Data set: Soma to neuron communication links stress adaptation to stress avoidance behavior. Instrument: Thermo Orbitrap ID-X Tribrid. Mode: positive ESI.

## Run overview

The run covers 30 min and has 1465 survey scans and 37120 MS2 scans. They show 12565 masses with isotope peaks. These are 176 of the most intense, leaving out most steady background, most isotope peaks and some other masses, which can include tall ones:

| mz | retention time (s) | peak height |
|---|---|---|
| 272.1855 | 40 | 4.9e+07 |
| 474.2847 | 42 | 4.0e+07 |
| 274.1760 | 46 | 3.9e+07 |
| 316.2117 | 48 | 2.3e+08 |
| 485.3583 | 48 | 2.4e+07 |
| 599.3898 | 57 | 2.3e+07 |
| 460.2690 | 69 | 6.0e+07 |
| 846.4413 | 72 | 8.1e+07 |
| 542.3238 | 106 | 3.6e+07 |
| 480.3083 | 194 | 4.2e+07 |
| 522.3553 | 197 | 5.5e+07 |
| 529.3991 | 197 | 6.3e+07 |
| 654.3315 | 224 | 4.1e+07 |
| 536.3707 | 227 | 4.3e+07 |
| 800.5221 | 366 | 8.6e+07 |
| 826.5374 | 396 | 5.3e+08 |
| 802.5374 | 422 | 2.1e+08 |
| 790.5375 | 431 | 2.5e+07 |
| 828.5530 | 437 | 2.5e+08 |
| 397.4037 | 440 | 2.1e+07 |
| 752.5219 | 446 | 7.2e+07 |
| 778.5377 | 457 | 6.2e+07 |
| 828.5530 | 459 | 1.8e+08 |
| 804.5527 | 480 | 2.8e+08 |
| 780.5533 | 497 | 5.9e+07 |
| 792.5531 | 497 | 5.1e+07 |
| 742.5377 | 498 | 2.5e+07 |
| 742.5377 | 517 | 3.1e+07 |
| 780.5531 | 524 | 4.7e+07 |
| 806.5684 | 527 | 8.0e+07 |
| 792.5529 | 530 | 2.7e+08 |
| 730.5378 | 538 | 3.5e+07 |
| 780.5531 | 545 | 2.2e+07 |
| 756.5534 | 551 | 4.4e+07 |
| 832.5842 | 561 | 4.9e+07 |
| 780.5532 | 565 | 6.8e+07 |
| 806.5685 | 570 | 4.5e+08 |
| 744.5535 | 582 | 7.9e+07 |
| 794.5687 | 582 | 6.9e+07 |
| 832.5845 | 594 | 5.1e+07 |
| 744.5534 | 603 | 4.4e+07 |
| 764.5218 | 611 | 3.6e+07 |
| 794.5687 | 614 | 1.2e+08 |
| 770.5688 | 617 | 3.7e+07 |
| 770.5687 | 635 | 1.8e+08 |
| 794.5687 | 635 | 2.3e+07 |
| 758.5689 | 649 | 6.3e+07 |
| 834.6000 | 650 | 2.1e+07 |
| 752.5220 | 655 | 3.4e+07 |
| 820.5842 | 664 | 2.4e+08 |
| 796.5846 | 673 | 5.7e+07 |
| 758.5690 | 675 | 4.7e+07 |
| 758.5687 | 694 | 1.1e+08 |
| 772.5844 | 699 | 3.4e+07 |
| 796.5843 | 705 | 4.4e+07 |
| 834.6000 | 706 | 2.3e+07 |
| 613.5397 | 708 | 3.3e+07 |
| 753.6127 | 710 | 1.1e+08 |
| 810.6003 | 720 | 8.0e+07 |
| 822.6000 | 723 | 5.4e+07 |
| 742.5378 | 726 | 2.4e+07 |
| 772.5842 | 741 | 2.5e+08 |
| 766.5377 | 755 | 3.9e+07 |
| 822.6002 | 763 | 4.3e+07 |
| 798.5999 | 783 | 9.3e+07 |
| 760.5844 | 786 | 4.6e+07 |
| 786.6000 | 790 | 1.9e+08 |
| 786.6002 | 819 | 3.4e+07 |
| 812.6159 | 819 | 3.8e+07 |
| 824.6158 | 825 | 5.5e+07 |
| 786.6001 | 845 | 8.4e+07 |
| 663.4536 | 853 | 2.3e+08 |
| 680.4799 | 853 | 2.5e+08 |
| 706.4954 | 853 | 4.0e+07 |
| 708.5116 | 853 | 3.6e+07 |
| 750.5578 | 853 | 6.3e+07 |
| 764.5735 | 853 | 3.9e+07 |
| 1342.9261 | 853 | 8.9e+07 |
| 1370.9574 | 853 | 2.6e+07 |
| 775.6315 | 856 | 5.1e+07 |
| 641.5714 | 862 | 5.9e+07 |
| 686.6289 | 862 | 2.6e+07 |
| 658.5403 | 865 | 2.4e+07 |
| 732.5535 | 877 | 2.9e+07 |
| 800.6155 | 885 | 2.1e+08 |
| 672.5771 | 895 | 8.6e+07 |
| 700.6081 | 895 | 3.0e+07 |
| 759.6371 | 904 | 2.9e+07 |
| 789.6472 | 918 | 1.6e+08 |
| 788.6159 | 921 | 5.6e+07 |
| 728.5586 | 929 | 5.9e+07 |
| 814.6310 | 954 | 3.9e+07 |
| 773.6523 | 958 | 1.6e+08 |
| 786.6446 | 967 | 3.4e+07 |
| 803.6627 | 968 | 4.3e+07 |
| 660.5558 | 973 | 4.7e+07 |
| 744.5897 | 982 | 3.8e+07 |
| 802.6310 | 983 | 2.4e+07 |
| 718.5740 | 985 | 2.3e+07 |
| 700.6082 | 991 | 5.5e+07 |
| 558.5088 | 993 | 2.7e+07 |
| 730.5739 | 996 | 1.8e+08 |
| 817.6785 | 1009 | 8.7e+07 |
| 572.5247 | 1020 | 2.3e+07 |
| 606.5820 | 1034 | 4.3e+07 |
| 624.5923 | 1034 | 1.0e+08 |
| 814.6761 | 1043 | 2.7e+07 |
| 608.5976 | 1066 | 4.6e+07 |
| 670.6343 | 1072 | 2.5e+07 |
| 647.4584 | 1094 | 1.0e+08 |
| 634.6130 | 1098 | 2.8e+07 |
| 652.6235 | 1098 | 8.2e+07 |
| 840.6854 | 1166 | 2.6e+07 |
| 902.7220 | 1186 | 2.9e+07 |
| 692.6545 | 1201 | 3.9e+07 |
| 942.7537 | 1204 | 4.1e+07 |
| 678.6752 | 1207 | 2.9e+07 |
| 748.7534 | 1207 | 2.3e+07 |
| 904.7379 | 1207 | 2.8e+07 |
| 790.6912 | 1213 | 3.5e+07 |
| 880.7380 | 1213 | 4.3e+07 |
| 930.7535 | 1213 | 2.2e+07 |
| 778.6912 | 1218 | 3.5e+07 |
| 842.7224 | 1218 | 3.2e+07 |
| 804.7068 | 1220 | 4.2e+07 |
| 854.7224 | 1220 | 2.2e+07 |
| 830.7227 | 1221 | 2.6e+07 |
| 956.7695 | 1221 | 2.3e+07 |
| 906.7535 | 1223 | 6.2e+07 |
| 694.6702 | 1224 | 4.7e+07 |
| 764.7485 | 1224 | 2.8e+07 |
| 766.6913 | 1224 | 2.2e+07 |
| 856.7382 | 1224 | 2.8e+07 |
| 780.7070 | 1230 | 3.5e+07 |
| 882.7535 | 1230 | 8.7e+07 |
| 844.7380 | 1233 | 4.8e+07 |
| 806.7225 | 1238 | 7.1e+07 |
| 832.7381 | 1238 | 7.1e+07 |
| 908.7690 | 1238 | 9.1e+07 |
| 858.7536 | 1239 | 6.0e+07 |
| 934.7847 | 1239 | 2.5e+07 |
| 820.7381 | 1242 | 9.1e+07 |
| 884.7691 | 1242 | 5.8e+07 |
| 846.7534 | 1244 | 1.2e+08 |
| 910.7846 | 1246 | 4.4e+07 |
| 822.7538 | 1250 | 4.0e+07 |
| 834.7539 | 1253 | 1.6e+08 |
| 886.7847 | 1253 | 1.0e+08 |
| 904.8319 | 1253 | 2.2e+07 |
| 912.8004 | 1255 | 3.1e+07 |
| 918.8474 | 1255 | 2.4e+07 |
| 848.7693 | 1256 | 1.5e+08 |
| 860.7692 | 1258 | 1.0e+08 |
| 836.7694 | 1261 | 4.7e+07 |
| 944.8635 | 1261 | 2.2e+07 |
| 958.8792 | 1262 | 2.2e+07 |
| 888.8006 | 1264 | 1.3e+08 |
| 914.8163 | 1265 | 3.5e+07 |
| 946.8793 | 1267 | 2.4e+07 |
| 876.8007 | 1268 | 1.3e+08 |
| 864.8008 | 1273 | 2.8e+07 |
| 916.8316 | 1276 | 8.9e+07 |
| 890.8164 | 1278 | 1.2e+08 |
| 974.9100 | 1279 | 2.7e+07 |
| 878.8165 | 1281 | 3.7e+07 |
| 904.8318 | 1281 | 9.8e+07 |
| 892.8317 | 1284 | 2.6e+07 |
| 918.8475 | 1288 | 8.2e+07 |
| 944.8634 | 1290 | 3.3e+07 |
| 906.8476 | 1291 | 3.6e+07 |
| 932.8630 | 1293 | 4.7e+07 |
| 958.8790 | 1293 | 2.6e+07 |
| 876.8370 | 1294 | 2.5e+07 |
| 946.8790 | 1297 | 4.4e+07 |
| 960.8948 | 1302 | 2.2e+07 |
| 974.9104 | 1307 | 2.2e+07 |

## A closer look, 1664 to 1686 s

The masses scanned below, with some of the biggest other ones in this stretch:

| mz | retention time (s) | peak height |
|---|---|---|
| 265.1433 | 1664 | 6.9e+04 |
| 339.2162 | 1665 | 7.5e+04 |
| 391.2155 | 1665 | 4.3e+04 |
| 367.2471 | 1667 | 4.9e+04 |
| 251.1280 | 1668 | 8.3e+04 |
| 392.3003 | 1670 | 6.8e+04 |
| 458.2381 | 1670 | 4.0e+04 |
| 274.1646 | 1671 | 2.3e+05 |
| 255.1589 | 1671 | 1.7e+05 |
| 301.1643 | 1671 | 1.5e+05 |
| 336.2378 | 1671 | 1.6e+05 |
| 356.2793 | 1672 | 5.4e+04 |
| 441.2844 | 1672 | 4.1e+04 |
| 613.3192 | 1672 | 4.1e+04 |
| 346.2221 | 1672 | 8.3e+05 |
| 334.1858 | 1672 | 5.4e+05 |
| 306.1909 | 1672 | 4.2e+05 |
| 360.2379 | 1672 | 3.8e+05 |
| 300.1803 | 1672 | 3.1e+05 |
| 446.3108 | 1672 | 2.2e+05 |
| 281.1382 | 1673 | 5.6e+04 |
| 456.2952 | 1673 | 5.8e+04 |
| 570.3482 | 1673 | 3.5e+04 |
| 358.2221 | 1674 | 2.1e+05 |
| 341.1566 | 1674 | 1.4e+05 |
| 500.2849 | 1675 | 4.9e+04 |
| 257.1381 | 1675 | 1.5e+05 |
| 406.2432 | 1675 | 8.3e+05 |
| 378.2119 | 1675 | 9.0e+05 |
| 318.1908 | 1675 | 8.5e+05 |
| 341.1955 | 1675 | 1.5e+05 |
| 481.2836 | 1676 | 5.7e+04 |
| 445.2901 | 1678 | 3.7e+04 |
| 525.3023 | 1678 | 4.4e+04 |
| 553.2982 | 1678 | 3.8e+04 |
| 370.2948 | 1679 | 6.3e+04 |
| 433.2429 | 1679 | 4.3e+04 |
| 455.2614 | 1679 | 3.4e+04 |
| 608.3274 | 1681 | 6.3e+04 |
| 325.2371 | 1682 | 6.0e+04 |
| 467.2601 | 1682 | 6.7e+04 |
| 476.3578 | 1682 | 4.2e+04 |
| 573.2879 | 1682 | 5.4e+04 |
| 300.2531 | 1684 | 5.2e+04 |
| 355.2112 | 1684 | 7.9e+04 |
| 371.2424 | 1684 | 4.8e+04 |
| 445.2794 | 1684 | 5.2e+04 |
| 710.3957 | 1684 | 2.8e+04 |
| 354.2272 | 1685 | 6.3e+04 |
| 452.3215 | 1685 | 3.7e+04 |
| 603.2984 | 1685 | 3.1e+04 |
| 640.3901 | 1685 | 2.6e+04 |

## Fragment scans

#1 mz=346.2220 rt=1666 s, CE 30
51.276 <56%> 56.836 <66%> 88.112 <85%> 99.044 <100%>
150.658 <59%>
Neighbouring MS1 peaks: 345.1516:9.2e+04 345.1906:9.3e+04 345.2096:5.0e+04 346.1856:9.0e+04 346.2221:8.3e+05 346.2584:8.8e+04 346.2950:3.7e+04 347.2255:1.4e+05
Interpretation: Tentative composition C17H32NO6+. This scan alone may not settle the call.
Peak formulas, by exact mass: 99.044 C5H7O2+; 88.112 C5H14N+

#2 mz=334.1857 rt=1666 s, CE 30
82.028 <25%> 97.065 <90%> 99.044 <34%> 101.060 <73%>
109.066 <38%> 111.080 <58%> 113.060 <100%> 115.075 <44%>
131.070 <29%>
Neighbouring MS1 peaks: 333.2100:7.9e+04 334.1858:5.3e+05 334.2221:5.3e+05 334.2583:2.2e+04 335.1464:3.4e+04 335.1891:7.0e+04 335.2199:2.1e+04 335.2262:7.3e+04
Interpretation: Ion formula C15H28NO7+; adduct and structure open.
Peak formulas, by exact mass: 131.070 C6H11O3+; 115.075 C6H11O2+; 113.060 C6H9O2+; 111.080 C7H11O+; 101.060 C5H9O2+; 99.044 C5H7O2+; 97.065 C6H9O+

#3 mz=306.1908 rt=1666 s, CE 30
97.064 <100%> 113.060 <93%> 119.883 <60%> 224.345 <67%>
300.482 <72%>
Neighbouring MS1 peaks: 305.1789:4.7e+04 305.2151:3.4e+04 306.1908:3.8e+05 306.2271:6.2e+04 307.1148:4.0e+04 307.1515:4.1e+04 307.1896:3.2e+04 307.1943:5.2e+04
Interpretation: Tentative composition C14H28NO6+. Some main peaks are unassigned, so the spectrum may be mixed.

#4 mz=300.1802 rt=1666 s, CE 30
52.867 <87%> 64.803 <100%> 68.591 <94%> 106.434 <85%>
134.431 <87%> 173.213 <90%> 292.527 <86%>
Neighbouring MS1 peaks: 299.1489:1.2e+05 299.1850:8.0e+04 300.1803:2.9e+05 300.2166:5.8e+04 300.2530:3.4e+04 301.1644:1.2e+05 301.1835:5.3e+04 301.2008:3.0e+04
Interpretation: Tentative composition C15H26NO5+. This scan alone may not settle the call. Some main peaks are unassigned, so the spectrum may be mixed.

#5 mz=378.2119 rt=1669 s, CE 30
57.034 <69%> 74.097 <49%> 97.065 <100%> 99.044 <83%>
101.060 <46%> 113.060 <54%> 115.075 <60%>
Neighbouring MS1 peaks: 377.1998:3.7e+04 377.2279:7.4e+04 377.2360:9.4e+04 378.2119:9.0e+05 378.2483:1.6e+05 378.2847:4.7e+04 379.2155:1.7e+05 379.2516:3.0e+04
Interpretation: Ion formula C17H32NO8+; adduct and structure open.
Peak formulas, by exact mass: 115.075 C6H11O2+; 113.060 C6H9O2+; 101.060 C5H9O2+; 99.044 C5H7O2+; 97.065 C6H9O+; 57.034 C3H5O+

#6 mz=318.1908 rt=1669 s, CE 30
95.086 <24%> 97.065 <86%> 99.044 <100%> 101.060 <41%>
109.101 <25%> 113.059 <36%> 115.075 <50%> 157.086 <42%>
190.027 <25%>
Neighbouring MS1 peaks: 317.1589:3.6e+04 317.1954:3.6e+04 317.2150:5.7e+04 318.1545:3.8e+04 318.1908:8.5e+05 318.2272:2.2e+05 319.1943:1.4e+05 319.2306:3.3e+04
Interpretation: Ion formula C15H28NO6+; adduct and structure open.
Peak formulas, by exact mass: 157.086 C8H13O3+; 115.075 C6H11O2+; 113.059 C6H9O2+; 109.101 C8H13+; 101.060 C5H9O2+; 99.044 C5H7O2+; 97.065 C6H9O+; 95.086 C7H11+

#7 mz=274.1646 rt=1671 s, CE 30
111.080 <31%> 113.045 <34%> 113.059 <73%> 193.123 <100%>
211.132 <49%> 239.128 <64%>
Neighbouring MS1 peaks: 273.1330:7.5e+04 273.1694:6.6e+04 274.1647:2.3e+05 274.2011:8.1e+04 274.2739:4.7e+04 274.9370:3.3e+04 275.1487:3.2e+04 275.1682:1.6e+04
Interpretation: Likely formula C13H20O5 ([M+NH4]+, ion C13H24NO5+).
Peak formulas, by exact mass: 239.128 C13H19O4+ (H2O + NH3 lost); 211.132 C12H19O3+ (CH5NO2 lost); 193.123 C12H17O2+; 113.059 C6H9O2+; 111.080 C7H11O+

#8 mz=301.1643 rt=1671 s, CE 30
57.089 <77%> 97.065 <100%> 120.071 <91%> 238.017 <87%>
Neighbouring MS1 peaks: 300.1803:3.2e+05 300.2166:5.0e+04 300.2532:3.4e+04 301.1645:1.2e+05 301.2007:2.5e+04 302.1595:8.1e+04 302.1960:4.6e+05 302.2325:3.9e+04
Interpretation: Tentative composition C15H25O6+. This ion alone may not settle the call. Some main peaks are unassigned, so the spectrum may be mixed.

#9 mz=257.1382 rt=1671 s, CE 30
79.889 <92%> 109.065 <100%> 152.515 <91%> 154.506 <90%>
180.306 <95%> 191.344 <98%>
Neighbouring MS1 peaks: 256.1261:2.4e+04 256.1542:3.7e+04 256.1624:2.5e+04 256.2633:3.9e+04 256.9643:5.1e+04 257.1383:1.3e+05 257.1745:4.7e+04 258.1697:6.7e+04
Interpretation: Tentative composition C13H21O5+. This ion alone may not settle the call. Some main peaks are unassigned, so the spectrum may be mixed. The spectrum may be mixed.

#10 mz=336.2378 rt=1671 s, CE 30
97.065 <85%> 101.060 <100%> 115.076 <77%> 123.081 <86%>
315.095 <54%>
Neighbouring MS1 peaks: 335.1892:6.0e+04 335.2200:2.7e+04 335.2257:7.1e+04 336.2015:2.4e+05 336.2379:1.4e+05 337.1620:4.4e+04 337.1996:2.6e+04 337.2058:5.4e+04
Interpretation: Ion formula C16H34NO6+; adduct and structure open.
Peak formulas, by exact mass: 123.081 C8H11O+; 115.076 C6H11O2+; 101.060 C5H9O2+; 97.065 C6H9O+

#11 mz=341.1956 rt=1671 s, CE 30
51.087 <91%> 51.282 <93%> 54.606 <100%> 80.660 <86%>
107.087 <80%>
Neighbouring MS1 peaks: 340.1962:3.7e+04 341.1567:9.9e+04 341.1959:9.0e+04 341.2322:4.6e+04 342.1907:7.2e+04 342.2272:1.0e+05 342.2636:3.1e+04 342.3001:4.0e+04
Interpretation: Tentative composition C18H29O6+. This ion alone may not settle the call. Some main peaks are unassigned, so the spectrum may be mixed. The spectrum may be mixed.

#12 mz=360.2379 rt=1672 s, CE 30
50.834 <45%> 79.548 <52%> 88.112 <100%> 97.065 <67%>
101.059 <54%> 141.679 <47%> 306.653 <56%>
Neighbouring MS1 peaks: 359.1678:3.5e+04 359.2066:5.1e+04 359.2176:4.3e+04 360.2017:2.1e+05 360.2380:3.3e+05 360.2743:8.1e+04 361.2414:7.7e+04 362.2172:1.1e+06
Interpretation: Tentative composition C18H34NO6+. The spectrum may be mixed.
Peak formulas, by exact mass: 101.059 C5H9O2+; 97.065 C6H9O+; 88.112 C5H14N+

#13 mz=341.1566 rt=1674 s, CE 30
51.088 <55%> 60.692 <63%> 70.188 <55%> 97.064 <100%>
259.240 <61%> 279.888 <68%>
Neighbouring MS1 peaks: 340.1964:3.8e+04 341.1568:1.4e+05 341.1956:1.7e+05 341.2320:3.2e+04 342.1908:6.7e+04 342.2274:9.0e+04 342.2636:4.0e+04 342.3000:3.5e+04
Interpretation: Tentative composition C15H26NaO7+. This ion alone may not settle the call. Some main peaks are unassigned, so the spectrum may be mixed. The spectrum may be mixed.

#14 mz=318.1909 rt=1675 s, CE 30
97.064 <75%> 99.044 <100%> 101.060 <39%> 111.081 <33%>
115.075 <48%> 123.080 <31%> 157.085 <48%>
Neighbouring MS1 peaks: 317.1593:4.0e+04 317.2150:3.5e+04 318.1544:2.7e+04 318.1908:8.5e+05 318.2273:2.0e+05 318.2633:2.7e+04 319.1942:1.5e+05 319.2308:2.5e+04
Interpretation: Ion formula C15H28NO6+; adduct and structure open.
Peak formulas, by exact mass: 157.085 C8H13O3+; 123.080 C8H11O+; 115.075 C6H11O2+; 111.081 C7H11O+; 101.060 C5H9O2+; 99.044 C5H7O2+; 97.064 C6H9O+

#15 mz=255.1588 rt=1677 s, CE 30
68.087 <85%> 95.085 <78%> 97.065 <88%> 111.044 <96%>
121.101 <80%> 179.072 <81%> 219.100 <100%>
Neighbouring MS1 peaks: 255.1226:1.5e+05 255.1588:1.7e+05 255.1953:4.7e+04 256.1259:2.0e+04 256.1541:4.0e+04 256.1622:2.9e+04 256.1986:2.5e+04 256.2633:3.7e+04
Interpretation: Tentative composition C14H23O4+. This scan alone may not settle the call. The spectrum may be mixed.
Peak formulas, by exact mass: 121.101 C9H13+; 111.044 C6H7O2+; 97.065 C6H9O+; 95.085 C7H11+

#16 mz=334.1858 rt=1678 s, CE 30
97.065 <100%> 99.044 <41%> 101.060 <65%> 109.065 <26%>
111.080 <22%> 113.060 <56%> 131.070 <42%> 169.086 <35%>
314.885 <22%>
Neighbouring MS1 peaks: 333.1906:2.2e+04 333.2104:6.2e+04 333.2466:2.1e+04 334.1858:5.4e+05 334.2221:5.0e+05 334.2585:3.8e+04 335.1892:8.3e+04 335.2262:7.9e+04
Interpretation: Ion formula C15H28NO7+; adduct and structure open.
Peak formulas, by exact mass: 169.086 C9H13O3+; 131.070 C6H11O3+; 113.060 C6H9O2+; 111.080 C7H11O+; 109.065 C7H9O+; 101.060 C5H9O2+; 99.044 C5H7O2+; 97.065 C6H9O+

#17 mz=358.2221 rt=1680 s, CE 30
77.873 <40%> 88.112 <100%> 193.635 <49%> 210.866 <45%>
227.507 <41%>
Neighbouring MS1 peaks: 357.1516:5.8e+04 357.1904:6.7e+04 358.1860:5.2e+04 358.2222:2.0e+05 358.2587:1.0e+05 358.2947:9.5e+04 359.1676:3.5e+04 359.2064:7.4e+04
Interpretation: Tentative composition C18H32NO6+. This scan alone may not settle the call. Some main peaks are unassigned, so the spectrum may be mixed. The spectrum may be mixed.

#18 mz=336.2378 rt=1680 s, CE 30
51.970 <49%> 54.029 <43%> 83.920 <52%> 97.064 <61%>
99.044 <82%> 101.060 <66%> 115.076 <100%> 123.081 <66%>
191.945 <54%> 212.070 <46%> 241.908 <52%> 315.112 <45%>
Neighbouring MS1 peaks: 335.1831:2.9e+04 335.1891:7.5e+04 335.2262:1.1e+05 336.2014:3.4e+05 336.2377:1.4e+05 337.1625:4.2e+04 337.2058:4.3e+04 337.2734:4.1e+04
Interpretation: Tentative composition C16H34NO6+. The spectrum may be mixed.
Peak formulas, by exact mass: 123.081 C8H11O+; 115.076 C6H11O2+; 101.060 C5H9O2+; 99.044 C5H7O2+; 97.064 C6H9O+

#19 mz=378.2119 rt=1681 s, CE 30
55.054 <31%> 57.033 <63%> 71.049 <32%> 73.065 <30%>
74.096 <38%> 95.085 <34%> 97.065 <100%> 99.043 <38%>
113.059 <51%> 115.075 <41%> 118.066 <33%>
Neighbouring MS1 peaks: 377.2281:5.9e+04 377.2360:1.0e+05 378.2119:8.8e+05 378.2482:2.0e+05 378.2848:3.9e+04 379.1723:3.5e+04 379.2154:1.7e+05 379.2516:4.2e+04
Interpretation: Tentative composition C17H32NO8+.
Peak formulas, by exact mass: 115.075 C6H11O2+; 113.059 C6H9O2+; 99.043 C5H7O2+; 97.065 C6H9O+; 95.085 C7H11+; 74.096 C4H12N+; 73.065 C4H9O+; 71.049 C4H7O+; 57.033 C3H5O+; 55.054 C4H7+

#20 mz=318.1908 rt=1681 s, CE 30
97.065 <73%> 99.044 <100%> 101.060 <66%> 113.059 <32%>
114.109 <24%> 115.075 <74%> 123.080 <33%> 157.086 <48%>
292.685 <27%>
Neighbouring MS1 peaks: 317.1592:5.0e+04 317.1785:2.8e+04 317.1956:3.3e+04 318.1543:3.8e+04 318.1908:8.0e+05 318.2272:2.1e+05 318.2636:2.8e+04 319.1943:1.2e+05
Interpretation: Tentative composition C15H28NO6+.
Peak formulas, by exact mass: 157.086 C8H13O3+; 123.080 C8H11O+; 115.075 C6H11O2+; 113.059 C6H9O2+; 101.060 C5H9O2+; 99.044 C5H7O2+; 97.065 C6H9O+

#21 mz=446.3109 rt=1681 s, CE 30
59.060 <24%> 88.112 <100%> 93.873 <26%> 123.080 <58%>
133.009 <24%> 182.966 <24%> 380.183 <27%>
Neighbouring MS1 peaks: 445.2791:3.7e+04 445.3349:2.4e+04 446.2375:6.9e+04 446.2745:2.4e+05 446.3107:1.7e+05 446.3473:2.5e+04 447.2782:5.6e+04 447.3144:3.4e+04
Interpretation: Ranked ion formulas (unconfirmed): C23H44NO7+, score 0.37. By mass alone: 123.080 C8H11O+, 88.112 C5H14N+, 59.060 C2H7N2+. The spectrum may be mixed.

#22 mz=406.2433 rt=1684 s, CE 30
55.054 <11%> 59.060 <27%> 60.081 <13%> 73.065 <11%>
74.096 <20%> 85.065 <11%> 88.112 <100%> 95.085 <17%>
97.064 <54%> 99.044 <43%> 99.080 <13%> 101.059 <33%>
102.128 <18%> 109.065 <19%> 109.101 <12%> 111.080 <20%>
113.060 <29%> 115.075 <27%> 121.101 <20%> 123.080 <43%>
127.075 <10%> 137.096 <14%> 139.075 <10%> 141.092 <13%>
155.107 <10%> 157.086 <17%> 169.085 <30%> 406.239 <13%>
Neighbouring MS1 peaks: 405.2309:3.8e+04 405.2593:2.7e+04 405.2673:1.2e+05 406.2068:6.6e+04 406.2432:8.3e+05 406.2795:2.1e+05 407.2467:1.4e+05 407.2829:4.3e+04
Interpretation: Tentative composition C19H36NO8+.
Peak formulas, by exact mass: 406.239 C19H36NO8+ precursor; 169.085 C9H13O3+; 157.086 C8H13O3+; 155.107 C9H15O2+; 141.092 C8H13O2+; 139.075 C8H11O2+; 137.096 C9H13O+; 127.075 C7H11O2+; 123.080 C8H11O+; 121.101 C9H13+; 115.075 C6H11O2+; 113.060 C6H9O2+; 111.080 C7H11O+; 109.101 C8H13+; 109.065 C7H9O+; 101.059 C5H9O2+; 99.080 C6H11O+; 99.044 C5H7O2+; 97.064 C6H9O+; 95.085 C7H11+; 85.065 C5H9O+; 73.065 C4H9O+; 55.054 C4H7+

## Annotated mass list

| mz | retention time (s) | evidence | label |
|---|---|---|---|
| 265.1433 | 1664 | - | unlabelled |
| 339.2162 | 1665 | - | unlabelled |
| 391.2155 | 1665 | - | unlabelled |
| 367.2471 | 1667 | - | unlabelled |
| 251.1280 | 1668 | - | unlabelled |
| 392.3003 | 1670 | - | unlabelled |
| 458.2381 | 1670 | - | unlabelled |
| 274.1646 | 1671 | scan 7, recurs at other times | probably C13H20O5 [M+NH4]+ (perhaps background, or a peak's tail) |
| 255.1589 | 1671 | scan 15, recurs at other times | tentatively C14H23O4+ (the spectrum may be mixed) (perhaps background, or a peak's tail) |
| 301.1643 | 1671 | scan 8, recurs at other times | tentatively C15H25O6+ (the spectrum may be mixed) (perhaps background, or a peak's tail) |
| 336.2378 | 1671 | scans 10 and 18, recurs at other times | C16H34NO6+ (perhaps background, or a peak's tail) |
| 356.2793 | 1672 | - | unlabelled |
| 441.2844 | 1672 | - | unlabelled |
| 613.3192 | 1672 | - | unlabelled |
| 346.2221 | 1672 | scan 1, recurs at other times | tentatively C17H32NO6+ (perhaps background, or a peak's tail) |
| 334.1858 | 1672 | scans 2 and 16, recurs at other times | C15H28NO7+ (perhaps background, or a peak's tail) |
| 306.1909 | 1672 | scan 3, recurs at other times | tentatively C14H28NO6+ (the spectrum may be mixed) (perhaps background, or a peak's tail) |
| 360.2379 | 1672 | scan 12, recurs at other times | tentatively C18H34NO6+ (the spectrum may be mixed) (perhaps background, or a peak's tail) |
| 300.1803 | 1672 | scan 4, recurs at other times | tentatively C15H26NO5+ (the spectrum may be mixed) (perhaps background, or a peak's tail) |
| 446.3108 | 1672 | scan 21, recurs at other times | unlabelled (perhaps background, or a peak's tail) |
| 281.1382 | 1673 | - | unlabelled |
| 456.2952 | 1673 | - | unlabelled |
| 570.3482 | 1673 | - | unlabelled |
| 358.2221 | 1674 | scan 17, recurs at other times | tentatively C18H32NO6+ (the spectrum may be mixed) (perhaps background, or a peak's tail) |
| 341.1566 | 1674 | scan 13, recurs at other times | tentatively C15H26NaO7+ (the spectrum may be mixed) (perhaps background, or a peak's tail) |
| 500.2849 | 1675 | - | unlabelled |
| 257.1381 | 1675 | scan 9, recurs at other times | tentatively C13H21O5+ (the spectrum may be mixed) (perhaps background, or a peak's tail) |
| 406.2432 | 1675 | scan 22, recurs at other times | tentatively C19H36NO8+ (perhaps background, or a peak's tail) |
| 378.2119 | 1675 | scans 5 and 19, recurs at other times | C17H32NO8+ (perhaps background, or a peak's tail) |
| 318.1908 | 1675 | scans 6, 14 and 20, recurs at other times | C15H28NO6+ (perhaps background, or a peak's tail) |
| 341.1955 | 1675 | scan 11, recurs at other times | tentatively C18H29O6+ (the spectrum may be mixed) (perhaps background, or a peak's tail) |
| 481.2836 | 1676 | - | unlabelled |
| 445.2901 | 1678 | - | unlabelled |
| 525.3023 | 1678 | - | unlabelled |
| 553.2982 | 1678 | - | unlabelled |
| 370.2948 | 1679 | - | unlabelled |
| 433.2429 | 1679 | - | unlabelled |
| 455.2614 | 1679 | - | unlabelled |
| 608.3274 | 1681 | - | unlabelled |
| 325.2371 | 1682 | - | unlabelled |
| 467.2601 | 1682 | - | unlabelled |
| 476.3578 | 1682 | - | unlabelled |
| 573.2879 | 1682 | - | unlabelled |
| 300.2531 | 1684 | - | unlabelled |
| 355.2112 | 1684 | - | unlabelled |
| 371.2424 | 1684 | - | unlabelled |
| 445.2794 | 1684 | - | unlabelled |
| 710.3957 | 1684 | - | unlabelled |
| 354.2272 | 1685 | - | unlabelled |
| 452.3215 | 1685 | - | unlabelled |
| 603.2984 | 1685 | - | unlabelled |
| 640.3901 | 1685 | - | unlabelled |